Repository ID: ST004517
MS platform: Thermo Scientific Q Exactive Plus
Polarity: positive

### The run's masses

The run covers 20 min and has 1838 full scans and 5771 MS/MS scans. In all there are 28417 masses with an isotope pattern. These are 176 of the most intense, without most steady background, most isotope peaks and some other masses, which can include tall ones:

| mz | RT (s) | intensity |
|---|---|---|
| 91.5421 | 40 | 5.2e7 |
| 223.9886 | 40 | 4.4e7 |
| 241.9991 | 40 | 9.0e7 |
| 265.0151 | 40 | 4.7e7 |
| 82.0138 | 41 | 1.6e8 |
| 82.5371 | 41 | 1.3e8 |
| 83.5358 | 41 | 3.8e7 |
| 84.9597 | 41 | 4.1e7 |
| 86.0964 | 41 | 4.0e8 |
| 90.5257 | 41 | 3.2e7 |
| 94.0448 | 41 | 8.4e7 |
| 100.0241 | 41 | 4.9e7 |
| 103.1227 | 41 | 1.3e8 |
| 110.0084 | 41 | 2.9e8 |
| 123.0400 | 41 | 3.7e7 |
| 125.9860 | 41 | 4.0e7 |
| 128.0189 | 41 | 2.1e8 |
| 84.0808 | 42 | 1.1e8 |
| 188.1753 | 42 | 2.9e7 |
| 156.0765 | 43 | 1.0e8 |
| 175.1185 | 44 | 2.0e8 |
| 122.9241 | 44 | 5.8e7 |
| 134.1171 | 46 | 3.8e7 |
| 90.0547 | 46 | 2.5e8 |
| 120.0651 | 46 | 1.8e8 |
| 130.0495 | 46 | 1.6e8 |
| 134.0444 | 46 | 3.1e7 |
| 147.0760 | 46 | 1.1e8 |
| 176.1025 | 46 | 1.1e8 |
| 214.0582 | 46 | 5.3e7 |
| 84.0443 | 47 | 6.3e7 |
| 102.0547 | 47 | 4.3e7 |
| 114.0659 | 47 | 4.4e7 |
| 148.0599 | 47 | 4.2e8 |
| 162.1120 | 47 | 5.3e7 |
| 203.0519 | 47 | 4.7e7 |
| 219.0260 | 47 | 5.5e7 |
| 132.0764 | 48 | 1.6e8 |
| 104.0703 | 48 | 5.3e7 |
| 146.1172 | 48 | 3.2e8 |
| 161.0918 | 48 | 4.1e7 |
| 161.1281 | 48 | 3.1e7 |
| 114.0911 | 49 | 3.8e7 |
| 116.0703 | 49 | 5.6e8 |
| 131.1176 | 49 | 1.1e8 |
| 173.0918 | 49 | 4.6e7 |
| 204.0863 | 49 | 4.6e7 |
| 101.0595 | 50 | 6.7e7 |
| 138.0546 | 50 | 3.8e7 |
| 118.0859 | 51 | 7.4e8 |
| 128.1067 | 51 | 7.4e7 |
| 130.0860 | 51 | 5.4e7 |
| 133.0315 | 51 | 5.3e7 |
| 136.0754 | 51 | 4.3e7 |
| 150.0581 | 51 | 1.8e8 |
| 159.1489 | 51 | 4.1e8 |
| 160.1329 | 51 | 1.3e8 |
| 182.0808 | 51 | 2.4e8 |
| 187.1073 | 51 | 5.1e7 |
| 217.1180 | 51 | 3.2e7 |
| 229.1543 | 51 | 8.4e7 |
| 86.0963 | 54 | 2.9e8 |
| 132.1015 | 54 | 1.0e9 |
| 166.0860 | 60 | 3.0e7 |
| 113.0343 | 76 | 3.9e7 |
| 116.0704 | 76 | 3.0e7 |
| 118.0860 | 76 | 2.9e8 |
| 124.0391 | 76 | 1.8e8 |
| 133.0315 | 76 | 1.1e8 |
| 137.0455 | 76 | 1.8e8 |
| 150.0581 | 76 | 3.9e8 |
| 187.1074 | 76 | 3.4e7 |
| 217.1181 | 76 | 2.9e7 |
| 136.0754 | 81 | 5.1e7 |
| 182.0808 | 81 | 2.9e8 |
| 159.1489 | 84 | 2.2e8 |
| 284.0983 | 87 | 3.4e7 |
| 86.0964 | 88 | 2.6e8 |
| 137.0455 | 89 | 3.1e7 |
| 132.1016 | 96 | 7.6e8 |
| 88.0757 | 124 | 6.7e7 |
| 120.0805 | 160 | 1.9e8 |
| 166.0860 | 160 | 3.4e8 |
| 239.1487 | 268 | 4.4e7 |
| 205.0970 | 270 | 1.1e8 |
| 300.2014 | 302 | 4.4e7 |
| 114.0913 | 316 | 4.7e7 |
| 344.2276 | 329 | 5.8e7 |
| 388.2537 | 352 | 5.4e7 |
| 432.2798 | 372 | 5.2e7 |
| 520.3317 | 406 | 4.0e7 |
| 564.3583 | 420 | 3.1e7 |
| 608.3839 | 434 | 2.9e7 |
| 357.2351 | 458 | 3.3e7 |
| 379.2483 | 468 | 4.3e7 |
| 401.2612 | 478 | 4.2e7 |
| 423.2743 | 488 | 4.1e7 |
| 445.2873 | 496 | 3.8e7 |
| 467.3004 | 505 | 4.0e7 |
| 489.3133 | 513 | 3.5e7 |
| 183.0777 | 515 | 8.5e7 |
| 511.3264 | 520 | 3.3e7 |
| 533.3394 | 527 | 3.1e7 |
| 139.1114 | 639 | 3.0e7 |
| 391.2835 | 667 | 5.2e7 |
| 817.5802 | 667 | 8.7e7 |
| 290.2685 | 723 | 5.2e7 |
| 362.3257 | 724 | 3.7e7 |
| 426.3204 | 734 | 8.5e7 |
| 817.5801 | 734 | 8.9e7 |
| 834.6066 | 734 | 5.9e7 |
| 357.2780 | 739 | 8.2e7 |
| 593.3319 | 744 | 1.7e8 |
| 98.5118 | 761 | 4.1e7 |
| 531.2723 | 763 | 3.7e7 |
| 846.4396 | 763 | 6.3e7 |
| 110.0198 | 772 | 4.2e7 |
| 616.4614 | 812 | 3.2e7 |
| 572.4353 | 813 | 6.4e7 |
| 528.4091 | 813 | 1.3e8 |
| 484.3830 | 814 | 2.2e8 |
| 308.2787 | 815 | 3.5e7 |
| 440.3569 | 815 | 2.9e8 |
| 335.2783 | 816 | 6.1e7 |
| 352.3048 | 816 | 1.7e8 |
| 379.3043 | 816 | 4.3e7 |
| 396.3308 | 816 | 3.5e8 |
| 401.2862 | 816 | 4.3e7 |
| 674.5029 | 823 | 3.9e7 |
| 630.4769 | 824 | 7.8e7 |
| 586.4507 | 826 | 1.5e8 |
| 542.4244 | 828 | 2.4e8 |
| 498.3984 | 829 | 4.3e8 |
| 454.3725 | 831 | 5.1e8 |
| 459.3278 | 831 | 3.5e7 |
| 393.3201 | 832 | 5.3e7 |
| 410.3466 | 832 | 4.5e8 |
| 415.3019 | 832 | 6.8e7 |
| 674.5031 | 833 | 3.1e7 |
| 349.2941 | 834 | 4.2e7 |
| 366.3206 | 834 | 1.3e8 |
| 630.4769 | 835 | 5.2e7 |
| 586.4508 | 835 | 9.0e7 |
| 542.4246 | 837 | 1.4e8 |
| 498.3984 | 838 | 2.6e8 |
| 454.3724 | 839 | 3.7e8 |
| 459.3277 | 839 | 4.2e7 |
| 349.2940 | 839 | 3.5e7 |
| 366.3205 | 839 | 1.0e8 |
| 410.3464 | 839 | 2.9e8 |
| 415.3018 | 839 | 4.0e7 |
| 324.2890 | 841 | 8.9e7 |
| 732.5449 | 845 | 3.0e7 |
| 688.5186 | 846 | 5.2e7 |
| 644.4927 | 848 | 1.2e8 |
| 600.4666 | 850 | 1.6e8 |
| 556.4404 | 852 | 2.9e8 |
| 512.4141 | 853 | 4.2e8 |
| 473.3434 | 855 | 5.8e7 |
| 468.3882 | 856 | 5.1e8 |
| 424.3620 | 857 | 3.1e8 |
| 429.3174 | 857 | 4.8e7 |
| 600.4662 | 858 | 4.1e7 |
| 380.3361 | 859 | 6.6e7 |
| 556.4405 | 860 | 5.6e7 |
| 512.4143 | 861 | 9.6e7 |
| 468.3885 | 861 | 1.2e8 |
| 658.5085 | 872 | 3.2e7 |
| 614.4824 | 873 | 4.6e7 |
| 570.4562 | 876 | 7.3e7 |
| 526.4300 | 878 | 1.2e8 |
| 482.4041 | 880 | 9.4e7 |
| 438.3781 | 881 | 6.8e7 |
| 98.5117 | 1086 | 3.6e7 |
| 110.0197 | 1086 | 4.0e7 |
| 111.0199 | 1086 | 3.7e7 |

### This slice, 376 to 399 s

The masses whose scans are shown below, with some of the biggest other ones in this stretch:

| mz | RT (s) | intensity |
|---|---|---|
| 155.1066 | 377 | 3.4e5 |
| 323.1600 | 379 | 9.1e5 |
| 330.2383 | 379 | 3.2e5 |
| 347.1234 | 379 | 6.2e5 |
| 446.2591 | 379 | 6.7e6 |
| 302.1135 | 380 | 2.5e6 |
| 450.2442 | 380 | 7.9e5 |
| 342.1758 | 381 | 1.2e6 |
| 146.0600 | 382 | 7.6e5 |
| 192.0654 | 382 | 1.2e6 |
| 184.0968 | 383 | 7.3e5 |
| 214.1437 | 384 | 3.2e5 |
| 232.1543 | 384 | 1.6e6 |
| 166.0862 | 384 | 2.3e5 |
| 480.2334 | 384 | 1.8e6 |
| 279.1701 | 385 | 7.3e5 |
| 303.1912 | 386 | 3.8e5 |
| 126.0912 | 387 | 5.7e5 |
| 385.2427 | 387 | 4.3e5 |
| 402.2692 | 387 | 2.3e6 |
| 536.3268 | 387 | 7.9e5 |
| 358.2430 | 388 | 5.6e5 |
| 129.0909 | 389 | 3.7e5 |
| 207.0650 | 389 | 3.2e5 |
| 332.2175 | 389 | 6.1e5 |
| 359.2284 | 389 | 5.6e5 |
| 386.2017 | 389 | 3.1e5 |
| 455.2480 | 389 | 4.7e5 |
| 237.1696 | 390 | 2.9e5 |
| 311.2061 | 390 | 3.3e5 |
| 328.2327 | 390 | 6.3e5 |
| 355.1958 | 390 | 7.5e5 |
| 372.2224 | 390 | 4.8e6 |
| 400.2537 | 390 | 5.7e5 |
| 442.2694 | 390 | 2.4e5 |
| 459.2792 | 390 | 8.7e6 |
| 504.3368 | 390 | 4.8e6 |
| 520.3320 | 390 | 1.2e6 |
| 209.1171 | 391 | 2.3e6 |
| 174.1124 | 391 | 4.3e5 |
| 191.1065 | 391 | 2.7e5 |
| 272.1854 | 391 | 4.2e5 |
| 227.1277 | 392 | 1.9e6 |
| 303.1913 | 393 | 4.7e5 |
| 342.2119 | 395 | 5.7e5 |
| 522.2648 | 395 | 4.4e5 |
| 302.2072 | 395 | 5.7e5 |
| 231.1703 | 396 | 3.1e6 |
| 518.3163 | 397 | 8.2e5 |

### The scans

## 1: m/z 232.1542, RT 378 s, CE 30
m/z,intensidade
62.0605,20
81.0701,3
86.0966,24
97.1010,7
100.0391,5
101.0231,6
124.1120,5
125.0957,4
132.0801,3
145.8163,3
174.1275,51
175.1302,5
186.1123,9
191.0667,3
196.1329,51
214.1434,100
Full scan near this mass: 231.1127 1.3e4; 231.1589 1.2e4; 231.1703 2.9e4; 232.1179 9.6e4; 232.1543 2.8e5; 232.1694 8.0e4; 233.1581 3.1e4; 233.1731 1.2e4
Fragments: 214.1434 C11H20NO3+, 196.1329 C11H18NO2+, 86.0966 C5H12N+. Composition C11H22NO4+; not identified further. Estimated probability 0.99.

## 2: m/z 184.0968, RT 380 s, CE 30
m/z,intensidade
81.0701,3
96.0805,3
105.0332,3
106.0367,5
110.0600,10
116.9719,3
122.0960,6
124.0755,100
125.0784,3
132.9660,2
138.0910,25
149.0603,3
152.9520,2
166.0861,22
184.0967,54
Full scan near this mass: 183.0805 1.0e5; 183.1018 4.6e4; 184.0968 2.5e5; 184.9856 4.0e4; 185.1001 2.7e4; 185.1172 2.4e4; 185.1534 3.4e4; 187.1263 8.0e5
Assigned product ions: 138.0910 C8H12NO+, 124.0755 C7H10NO+. Likely formula C9H13NO3 ([M+H]+, ion C9H14NO3+). Estimated probability 0.90.
Chance of each structure for C9H13NO3 [M+H]+: CC1(C)OC(=O)C2C(=O)NCCC21, p=7%; O=C(O)CC12CCCN1C(=O)CC2 (in silico), p=4%; none of these, p=89%

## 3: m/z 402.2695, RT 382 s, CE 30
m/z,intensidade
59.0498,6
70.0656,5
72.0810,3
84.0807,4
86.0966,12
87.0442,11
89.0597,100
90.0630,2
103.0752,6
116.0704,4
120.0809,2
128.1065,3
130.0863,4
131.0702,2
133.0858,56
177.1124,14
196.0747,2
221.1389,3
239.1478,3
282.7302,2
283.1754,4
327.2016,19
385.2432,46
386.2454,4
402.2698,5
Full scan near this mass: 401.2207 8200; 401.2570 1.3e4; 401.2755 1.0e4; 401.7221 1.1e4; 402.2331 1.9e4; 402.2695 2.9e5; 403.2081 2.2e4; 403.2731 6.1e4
Assigned product ions: 385.2432 C17H37O9+, 327.2016 C14H31O8+, 133.0858 C6H13O3+, 89.0597 C4H9O2+. Likely formula C17H36O9 ([M+NH4]+, ion C17H40NO9+). Estimated probability 0.93.
Chance of each structure for C17H36O9 [M+NH4]+: COCCOCCOCCOCCOCCOCCOCCOCCO, p=23%; OCCOCCOCCOCCCOCCOCCOCCOCCO (in silico), p=6%; OCCOCCOCCCOCCOCCOCCOCCOCCO (in silico), p=3%; none of these, p=68%

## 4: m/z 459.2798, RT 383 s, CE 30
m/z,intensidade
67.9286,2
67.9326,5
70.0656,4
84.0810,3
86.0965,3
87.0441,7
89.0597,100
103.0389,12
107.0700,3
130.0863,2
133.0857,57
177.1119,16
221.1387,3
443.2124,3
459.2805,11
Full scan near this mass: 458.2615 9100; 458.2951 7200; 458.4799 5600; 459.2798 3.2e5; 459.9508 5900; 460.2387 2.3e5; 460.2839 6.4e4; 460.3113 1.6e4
Assigned product ions: 177.1119 C8H17O4+, 133.0857 C6H13O3+, 103.0389 C4H7O3+, 89.0597 C4H9O2+, 87.0441 C4H7O2+. Composition C20H43O11+; not identified further. Estimated probability 0.99. Class: Organooxygen compounds.

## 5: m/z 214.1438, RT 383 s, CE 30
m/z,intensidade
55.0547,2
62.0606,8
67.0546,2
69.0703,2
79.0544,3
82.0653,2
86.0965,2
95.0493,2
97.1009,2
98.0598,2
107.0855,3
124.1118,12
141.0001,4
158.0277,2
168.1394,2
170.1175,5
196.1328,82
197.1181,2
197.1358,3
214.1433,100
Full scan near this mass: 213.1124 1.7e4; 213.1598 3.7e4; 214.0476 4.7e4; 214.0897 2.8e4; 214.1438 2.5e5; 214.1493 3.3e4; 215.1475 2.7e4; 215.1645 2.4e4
Assigned ions: 196.1328 C11H18NO2+, 124.1118 C8H14N+, 62.0606 C2H8NO+. Composition C11H20NO3+; not identified further. Estimated probability 0.99.

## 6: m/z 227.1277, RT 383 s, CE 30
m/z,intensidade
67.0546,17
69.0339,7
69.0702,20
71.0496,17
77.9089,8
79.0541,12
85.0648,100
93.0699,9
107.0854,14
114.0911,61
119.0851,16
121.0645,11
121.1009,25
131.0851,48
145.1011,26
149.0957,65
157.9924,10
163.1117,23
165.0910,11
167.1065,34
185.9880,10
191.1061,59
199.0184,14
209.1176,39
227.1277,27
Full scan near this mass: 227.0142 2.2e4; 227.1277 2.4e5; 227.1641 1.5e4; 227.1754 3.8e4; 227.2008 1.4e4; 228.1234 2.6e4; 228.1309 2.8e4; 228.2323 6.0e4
Mass differences fit H2O to 209.1176, 2 H2O to 191.1061, C2H4O2 to 167.1065, CH2O2 + H2O to 163.1117. Fragments: 209.1176 C12H17O3+, 191.1061 C12H15O2+, 167.1065 C10H15O2+, 149.0957 C10H13O+, 131.0851 C10H11+, 85.0648 C5H9O+. [M+H]+ of C12H18O4, probably 12-hydroxyjasmonic acid, O=C(O)CC1CCC(=O)C1CC=CCCO. Estimated probability 0.72. Class: Fatty Acyls.
Chance of each structure for C12H18O4 [M+H]+: 12-hydroxyjasmonic acid, O=C(O)CC1CCC(=O)C1CC=CCCO, p=72%; 5-[2-(5-acetyloxolan-2-yl)ethyl]oxolan-2-one, CC(=O)C1CCC(CCC2CCC(=O)O2)O1, p=3%; none of these, p=25%

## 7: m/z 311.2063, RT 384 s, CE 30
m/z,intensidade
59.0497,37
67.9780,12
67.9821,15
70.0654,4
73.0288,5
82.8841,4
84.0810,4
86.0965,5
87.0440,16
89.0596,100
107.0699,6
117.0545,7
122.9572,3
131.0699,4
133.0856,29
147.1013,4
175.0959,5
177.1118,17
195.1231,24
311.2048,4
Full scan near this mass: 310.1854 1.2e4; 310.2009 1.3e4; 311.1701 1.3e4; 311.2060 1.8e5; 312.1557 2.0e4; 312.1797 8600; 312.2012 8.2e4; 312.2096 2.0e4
Peaks explained: 89.0596 C4H9O2+, 59.0497 C3H7O+. Likely formula C14H30O7 ([M+H]+, ion C14H31O7+). Estimated probability 0.94.
Chance of each structure for C14H30O7 [M+H]+: CC(O)COC(C)COCCOCCOCCOCCO (in silico), p=8%; CC(CO)OCC(C)OCCOCCOCCOCCO (in silico), p=7%; CC(O)COCCOCCOCCOCCOCC(C)O (in silico), p=3%; none of these, p=82%

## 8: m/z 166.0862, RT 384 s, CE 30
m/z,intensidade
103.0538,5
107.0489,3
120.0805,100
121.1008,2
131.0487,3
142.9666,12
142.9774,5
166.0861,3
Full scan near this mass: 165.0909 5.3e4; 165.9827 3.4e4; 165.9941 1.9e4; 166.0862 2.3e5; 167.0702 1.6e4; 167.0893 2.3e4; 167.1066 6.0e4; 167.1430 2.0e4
Fragments: 120.0805 C8H10N+, 103.0538 C8H7+. Composition C9H12NO2+; not identified further. Estimated probability 1.00.

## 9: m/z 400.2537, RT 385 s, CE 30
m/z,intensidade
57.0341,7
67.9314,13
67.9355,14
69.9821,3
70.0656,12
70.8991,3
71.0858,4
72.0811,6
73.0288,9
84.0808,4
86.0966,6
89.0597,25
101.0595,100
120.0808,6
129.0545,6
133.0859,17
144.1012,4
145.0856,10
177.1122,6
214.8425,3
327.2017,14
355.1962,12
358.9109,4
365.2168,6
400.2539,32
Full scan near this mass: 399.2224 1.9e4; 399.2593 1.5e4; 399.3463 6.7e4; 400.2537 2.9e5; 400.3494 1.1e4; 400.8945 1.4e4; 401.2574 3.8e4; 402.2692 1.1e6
Assigned ions: 133.0859 C6H13O3+, 101.0595 C5H9O2+, 89.0597 C4H9O2+. Likely formula C17H34O9 ([M+NH4]+, ion C17H38NO9+). Estimated probability 0.96.
Chance of each structure for C17H34O9 [M+NH4]+: OCCOCCOCCOCCOCCOCCOCCOCC1CO1, p=8%; CCC(=O)OCCOCCOCCOCCOCCOCCOCCO (in silico), p=6%; CCOC(=O)CCOCCOCCOCCOCCOCCOCCO, p=4%; O=CCCOCCOCCOCCOCCOCCOCCOCCO (in silico), p=4%; CC(=O)COCCOCCOCCOCCOCCOCCOCCO (in silico), p=3%; none of these, p=75%

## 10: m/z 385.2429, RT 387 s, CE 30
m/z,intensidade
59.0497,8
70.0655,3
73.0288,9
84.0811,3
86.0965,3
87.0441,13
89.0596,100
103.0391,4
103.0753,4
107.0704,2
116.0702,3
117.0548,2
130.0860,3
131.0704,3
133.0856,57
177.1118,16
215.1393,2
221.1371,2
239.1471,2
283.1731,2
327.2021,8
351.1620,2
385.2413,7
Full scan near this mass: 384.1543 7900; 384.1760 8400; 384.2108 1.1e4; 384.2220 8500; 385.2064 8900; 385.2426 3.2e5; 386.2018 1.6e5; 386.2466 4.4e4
Comes out with scan 3, and the two masses fit one molecule, C17H36O9, as [M+NH4]+ there and [M+H]+ here. The ion is then C17H37O9+.
Chance of each structure for C17H36O9 [M+H]+: COCCOCCOCCOCCOCCOCCOCCOCCO, p=15%; CC(CO)OCCOCCOCCOCCOCCOCCOCCO (in silico), p=8%; CC(O)COCCOCCOCCOCCOCCOCCOCCO, p=5%; OCCCOCCOCCOCCOCCOCCOCCOCCO (in silico), p=3%; none of these, p=69%

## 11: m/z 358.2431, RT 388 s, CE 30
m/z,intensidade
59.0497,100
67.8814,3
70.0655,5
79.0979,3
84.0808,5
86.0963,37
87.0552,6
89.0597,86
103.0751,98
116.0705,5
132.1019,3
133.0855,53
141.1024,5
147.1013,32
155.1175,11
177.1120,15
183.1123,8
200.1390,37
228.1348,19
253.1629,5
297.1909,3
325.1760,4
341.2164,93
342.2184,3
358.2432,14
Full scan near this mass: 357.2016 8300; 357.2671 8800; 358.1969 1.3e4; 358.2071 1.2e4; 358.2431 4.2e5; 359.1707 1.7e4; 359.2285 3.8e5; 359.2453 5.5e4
Fragment formulas: 103.0751 C5H11O2+, 59.0497 C3H7O+. Composition C15H36NO8+; not identified further. Estimated probability 1.00.

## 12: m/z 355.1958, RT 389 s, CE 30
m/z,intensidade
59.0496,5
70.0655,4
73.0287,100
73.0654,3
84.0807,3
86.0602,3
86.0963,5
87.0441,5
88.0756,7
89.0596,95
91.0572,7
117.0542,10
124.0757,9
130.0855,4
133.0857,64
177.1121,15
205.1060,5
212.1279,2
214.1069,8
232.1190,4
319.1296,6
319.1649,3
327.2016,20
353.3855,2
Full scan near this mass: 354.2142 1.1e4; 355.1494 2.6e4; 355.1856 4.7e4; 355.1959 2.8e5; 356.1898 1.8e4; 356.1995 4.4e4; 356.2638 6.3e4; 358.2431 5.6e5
Comes out with scan 9, which has this ion among its fragments, so it may be a piece formed before the scan. From this scan alone: Likely formula C15H30O9 ([M+H]+, ion C15H31O9+). Estimated probability 0.96. Class: Carboxylic acids and derivatives.
Chance of each structure for C15H30O9 [M+H]+: O=COCCOCCOCCOCCOCCOCCOCCO (in silico), p=22%; none of these, p=78%

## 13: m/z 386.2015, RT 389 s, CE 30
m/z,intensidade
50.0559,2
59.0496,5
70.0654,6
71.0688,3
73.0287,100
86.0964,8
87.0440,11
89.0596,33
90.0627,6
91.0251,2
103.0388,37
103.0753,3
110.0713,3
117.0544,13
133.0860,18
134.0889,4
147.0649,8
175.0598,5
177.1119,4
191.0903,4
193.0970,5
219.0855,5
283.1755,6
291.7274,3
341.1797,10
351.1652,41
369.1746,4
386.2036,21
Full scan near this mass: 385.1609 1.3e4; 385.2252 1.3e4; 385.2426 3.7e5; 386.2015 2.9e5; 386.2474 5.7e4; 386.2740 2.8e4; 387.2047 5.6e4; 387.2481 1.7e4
Composition C15H32NO10+; not identified further. Estimated probability 0.98.

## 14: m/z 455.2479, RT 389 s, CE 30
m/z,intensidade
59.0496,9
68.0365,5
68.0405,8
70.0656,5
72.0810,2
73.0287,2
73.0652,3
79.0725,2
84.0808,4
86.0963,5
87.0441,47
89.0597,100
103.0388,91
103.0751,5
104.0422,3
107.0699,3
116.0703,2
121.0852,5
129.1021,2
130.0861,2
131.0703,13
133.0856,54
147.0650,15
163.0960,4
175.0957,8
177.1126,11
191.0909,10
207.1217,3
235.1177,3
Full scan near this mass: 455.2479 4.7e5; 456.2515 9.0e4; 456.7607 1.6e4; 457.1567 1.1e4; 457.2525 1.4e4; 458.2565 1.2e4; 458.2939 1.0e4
Peaks explained: 133.0856 C6H13O3+, 103.0388 C4H7O3+, 89.0597 C4H9O2+. Composition C20H39O11+; not identified further. Estimated probability 0.99.
Chance of each structure for C20H38O11 [M+H]+: O=C1COCCOCCOCCOCCOCCOCCOCCOCCOCCO1 (in silico), p=13%; COC(=O)CCOCCOCCOCCOCCOCCOCCOCCC(=O)OC, p=9%; none of these, p=78%

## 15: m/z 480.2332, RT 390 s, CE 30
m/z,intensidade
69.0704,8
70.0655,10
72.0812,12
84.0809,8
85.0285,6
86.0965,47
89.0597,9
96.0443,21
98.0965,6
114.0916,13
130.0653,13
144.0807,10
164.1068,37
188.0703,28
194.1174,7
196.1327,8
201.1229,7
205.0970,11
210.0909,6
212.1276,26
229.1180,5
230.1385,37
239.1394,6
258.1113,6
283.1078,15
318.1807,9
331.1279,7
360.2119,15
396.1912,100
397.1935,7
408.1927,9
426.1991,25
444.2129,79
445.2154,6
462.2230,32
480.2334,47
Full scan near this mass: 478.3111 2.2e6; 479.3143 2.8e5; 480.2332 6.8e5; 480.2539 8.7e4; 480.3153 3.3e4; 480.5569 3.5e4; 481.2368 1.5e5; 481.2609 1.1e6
Mass differences fit H2O to 462.2230, 2 H2O to 444.2129. Fragments: 462.2230 C23H32N3O7+, 444.2129 C23H30N3O6+, 396.1912 C22H26N3O4+, 230.1385 C11H20NO4+, 164.1068 C10H14NO+, 86.0965 C5H12N+. Likely formula C23H33N3O8 ([M+H]+, ion C23H34N3O8+). Estimated probability 0.90.
Chance of each structure for C23H33N3O8 [M+H]+: CC(C)CC(NCC(=O)C(O)C(O)C(O)CO)C(=O)NC(Cc1c[nH]c2ccccc12)C(=O)O (in silico), p=15%; CCC(C)C(NCC(=O)C(O)C(O)C(O)CO)C(=O)NC(Cc1c[nH]c2ccccc12)C(=O)O (in silico), p=4%; none of these, p=81%

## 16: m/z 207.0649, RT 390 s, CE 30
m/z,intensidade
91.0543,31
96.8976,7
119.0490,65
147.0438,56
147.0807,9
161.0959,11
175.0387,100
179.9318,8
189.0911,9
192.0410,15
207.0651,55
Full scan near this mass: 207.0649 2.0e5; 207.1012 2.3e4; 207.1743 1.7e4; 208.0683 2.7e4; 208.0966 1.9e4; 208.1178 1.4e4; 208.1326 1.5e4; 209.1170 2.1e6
Assigned product ions: 175.0387 C10H7O3+, 147.0438 C9H7O2+, 119.0490 C8H7O+, 91.0543 C7H7+. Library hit: Sinapic acid; C11H12O5; [M+H-H2O]+; COc1cc(C=CC(=O)O)cc(OC)c1O.

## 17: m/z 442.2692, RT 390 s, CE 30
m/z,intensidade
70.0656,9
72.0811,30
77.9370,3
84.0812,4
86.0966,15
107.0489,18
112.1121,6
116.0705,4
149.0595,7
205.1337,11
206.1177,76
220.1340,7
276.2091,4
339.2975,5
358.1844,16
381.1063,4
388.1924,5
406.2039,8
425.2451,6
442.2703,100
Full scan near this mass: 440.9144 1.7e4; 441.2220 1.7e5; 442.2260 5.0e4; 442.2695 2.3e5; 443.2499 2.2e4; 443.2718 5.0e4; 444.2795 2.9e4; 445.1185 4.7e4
Peaks explained: 206.1177 C12H16NO2+, 107.0489 C7H7O+, 86.0966 C5H12N+, 72.0811 C4H10N+. Likely formula C25H35N3O4 ([M+H]+, ion C25H36N3O4+). Estimated probability 0.94. Class: Phenols.
Chance of each structure for C25H35N3O4 [M+H]+: NCCCCN(CCCNC(=O)CCc1ccc(O)cc1)C(=O)CCc1ccc(O)cc1 (in silico), p=17%; O=C(CCc1ccc(O)cc1)NCCCCNCCCNC(=O)CCc1ccc(O)cc1 (in silico), p=3%; none of these, p=80%

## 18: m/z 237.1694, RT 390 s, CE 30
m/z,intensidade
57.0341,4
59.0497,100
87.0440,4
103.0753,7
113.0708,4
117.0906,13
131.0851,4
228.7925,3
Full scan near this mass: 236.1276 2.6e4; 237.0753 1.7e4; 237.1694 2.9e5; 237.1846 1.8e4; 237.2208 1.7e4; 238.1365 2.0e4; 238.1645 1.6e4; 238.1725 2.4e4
Fragments: 117.0906 C6H13O2+, 103.0753 C5H11O2+, 59.0497 C3H7O+, 57.0341 C3H5O+. Likely formula C11H24O5 ([M+H]+, ion C11H25O5+). Estimated probability 0.98. Class: Organooxygen compounds.

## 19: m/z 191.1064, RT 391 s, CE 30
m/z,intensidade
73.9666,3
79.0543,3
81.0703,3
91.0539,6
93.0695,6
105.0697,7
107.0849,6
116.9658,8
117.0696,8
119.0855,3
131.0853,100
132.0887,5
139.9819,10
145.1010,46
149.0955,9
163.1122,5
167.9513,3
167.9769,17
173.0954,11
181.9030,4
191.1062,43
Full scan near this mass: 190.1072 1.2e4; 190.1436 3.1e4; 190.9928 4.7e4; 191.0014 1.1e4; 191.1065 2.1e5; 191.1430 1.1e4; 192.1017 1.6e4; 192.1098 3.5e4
Comes out with scan 6, and the two masses fit one molecule, C12H18O4, as [M+H]+ there and [M+H-2H2O]+ here. That would make the ion C12H15O2+.

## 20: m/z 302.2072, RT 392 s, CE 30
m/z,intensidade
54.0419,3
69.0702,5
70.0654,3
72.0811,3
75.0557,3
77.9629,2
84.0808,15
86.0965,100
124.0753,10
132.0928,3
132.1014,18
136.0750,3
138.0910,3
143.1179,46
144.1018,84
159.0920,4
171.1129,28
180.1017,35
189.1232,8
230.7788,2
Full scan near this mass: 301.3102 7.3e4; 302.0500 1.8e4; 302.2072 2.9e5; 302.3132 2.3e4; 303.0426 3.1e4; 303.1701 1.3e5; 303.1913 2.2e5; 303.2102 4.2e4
Fragments: 144.1018 C7H14NO2+, 86.0965 C5H12N+. Likely formula C14H27N3O4 ([M+H]+, ion C14H28N3O4+). Estimated probability 0.94.
Chance of each structure for C14H27N3O4 [M+H]+: Gly-Ile-Ile, CCC(C)C(NC(=O)C(NC(=O)CN)C(C)CC)C(=O)O, p=7%; Gly-Leu-Ile, CCC(C)C(NC(=O)C(CC(C)C)NC(=O)CN)C(=O)O, p=4%; Gly-Ile-Leu, CCC(C)C(NC(=O)CN)C(=O)NC(CC(C)C)C(=O)O, p=3%; none of these, p=86%

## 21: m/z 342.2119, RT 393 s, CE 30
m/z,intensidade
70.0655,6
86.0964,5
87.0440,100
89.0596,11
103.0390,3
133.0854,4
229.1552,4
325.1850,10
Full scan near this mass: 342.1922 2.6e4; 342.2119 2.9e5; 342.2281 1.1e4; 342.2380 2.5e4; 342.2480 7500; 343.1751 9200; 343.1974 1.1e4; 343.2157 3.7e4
Fragment formulas: 325.1850 C14H29O8+, 89.0596 C4H9O2+, 87.0440 C4H7O2+. Composition C14H32NO8+; not identified further. Estimated probability 0.99.

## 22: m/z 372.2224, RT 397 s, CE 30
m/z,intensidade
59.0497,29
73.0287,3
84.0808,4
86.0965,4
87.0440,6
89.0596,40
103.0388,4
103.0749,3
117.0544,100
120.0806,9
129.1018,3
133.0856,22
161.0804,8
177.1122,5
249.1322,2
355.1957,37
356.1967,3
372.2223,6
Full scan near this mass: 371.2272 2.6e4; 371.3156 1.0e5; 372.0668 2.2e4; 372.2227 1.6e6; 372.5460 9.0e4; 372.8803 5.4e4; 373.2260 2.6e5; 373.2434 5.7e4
Mass differences fit NH3 to 355.1957. Peaks explained: 355.1957 C15H31O9+, 117.0544 C5H9O3+, 89.0596 C4H9O2+. [M+NH4]+ of C15H30O9, probably COC(=O)COCCOCCOCCOCCOCCOCCO. Estimated probability 0.72.
Chance of each structure for C15H30O9 [M+NH4]+: COC(=O)COCCOCCOCCOCCOCCOCCO, p=72%; O=C(O)CCOCCOCCOCCOCCOCCOCCO, p=5%; none of these, p=23%

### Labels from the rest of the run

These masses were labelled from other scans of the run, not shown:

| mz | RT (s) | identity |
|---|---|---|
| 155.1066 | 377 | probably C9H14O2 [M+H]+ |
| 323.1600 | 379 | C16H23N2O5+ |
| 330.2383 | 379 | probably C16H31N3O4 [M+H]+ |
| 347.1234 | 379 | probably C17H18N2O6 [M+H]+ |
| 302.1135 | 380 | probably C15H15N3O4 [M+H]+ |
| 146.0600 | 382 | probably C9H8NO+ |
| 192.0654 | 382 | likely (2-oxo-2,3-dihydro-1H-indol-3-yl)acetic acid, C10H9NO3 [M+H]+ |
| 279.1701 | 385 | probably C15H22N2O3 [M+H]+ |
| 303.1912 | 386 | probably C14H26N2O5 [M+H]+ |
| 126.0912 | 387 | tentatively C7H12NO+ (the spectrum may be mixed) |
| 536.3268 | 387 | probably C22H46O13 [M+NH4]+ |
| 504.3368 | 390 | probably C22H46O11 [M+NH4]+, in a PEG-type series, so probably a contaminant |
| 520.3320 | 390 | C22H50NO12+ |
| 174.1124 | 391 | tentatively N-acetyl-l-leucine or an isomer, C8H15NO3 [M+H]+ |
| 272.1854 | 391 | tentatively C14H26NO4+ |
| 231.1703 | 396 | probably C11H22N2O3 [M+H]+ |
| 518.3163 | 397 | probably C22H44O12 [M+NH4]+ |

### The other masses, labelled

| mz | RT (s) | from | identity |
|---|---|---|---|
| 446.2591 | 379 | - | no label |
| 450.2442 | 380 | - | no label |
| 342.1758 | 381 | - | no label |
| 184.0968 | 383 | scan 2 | probably C9H13NO3 [M+H]+ |
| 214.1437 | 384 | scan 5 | C11H20NO3+ |
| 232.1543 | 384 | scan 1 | C11H22NO4+ |
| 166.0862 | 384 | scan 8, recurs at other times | C9H12NO2+ (perhaps background, or a peak's tail) |
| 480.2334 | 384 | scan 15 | probably C23H33N3O8 [M+H]+ |
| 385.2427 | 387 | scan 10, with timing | probably [M+H]+ of the molecule that gives 402.2692 (C17H36O9) |
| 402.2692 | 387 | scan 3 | probably C17H36O9 [M+NH4]+ |
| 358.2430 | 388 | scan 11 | C15H36NO8+ |
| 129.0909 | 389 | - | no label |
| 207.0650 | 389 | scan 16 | putatively Sinapic acid, C11H12O5 [M+H-H2O]+ |
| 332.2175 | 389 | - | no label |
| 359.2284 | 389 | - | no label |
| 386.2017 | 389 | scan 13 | C15H32NO10+ |
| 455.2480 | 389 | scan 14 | C20H39O11+ |
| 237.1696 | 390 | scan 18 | probably C11H24O5 [M+H]+ |
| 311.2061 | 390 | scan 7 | probably C14H30O7 [M+H]+ |
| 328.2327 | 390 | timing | probably [M+NH4]+ of the molecule that gives 311.2061 (C14H30O7) |
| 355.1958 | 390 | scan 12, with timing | probably [M+H]+ of the molecule that gives 372.2224 (likely COC(=O)COCCOCCOCCOCCOCCOCCO), usually a lab contaminant |
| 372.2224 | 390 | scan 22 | likely COC(=O)COCCOCCOCCOCCOCCOCCO, C15H30O9 [M+NH4]+, usually a lab contaminant |
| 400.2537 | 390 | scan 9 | probably C17H34O9 [M+NH4]+ |
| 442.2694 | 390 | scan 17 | probably C25H35N3O4 [M+H]+ |
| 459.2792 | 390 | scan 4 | C20H43O11+, in a PEG-type series, so probably a contaminant |
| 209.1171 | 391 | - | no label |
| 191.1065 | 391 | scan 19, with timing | probably [M+H-2H2O]+ of the molecule that gives 227.1277 (likely 12-hydroxyjasmonic acid) |
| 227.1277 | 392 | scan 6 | likely 12-hydroxyjasmonic acid, C12H18O4 [M+H]+ |
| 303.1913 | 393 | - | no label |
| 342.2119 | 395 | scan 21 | C14H32NO8+ |
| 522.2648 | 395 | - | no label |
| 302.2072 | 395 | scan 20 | probably C14H27N3O4 [M+H]+ |

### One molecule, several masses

- At 387 s, 2 masses probably come from one molecule, C17H36O9: 402.2692 [M+NH4]+ and 385.2427 [M+H]+.
- At 390 s, 2 masses probably come from one molecule, likely COC(=O)COCCOCCOCCOCCOCCOCCO (C15H30O9), usually a lab contaminant: 372.2224 [M+NH4]+ and 355.1958 [M+H]+.
- At 390 s, 2 masses probably come from one molecule, C14H30O7: 311.2061 [M+H]+ and 328.2327 [M+NH4]+.
- At 392 s, 2 masses probably come from one molecule, likely 12-hydroxyjasmonic acid (C12H18O4): 227.1277 [M+H]+ and 191.1065 [M+H-2H2O]+.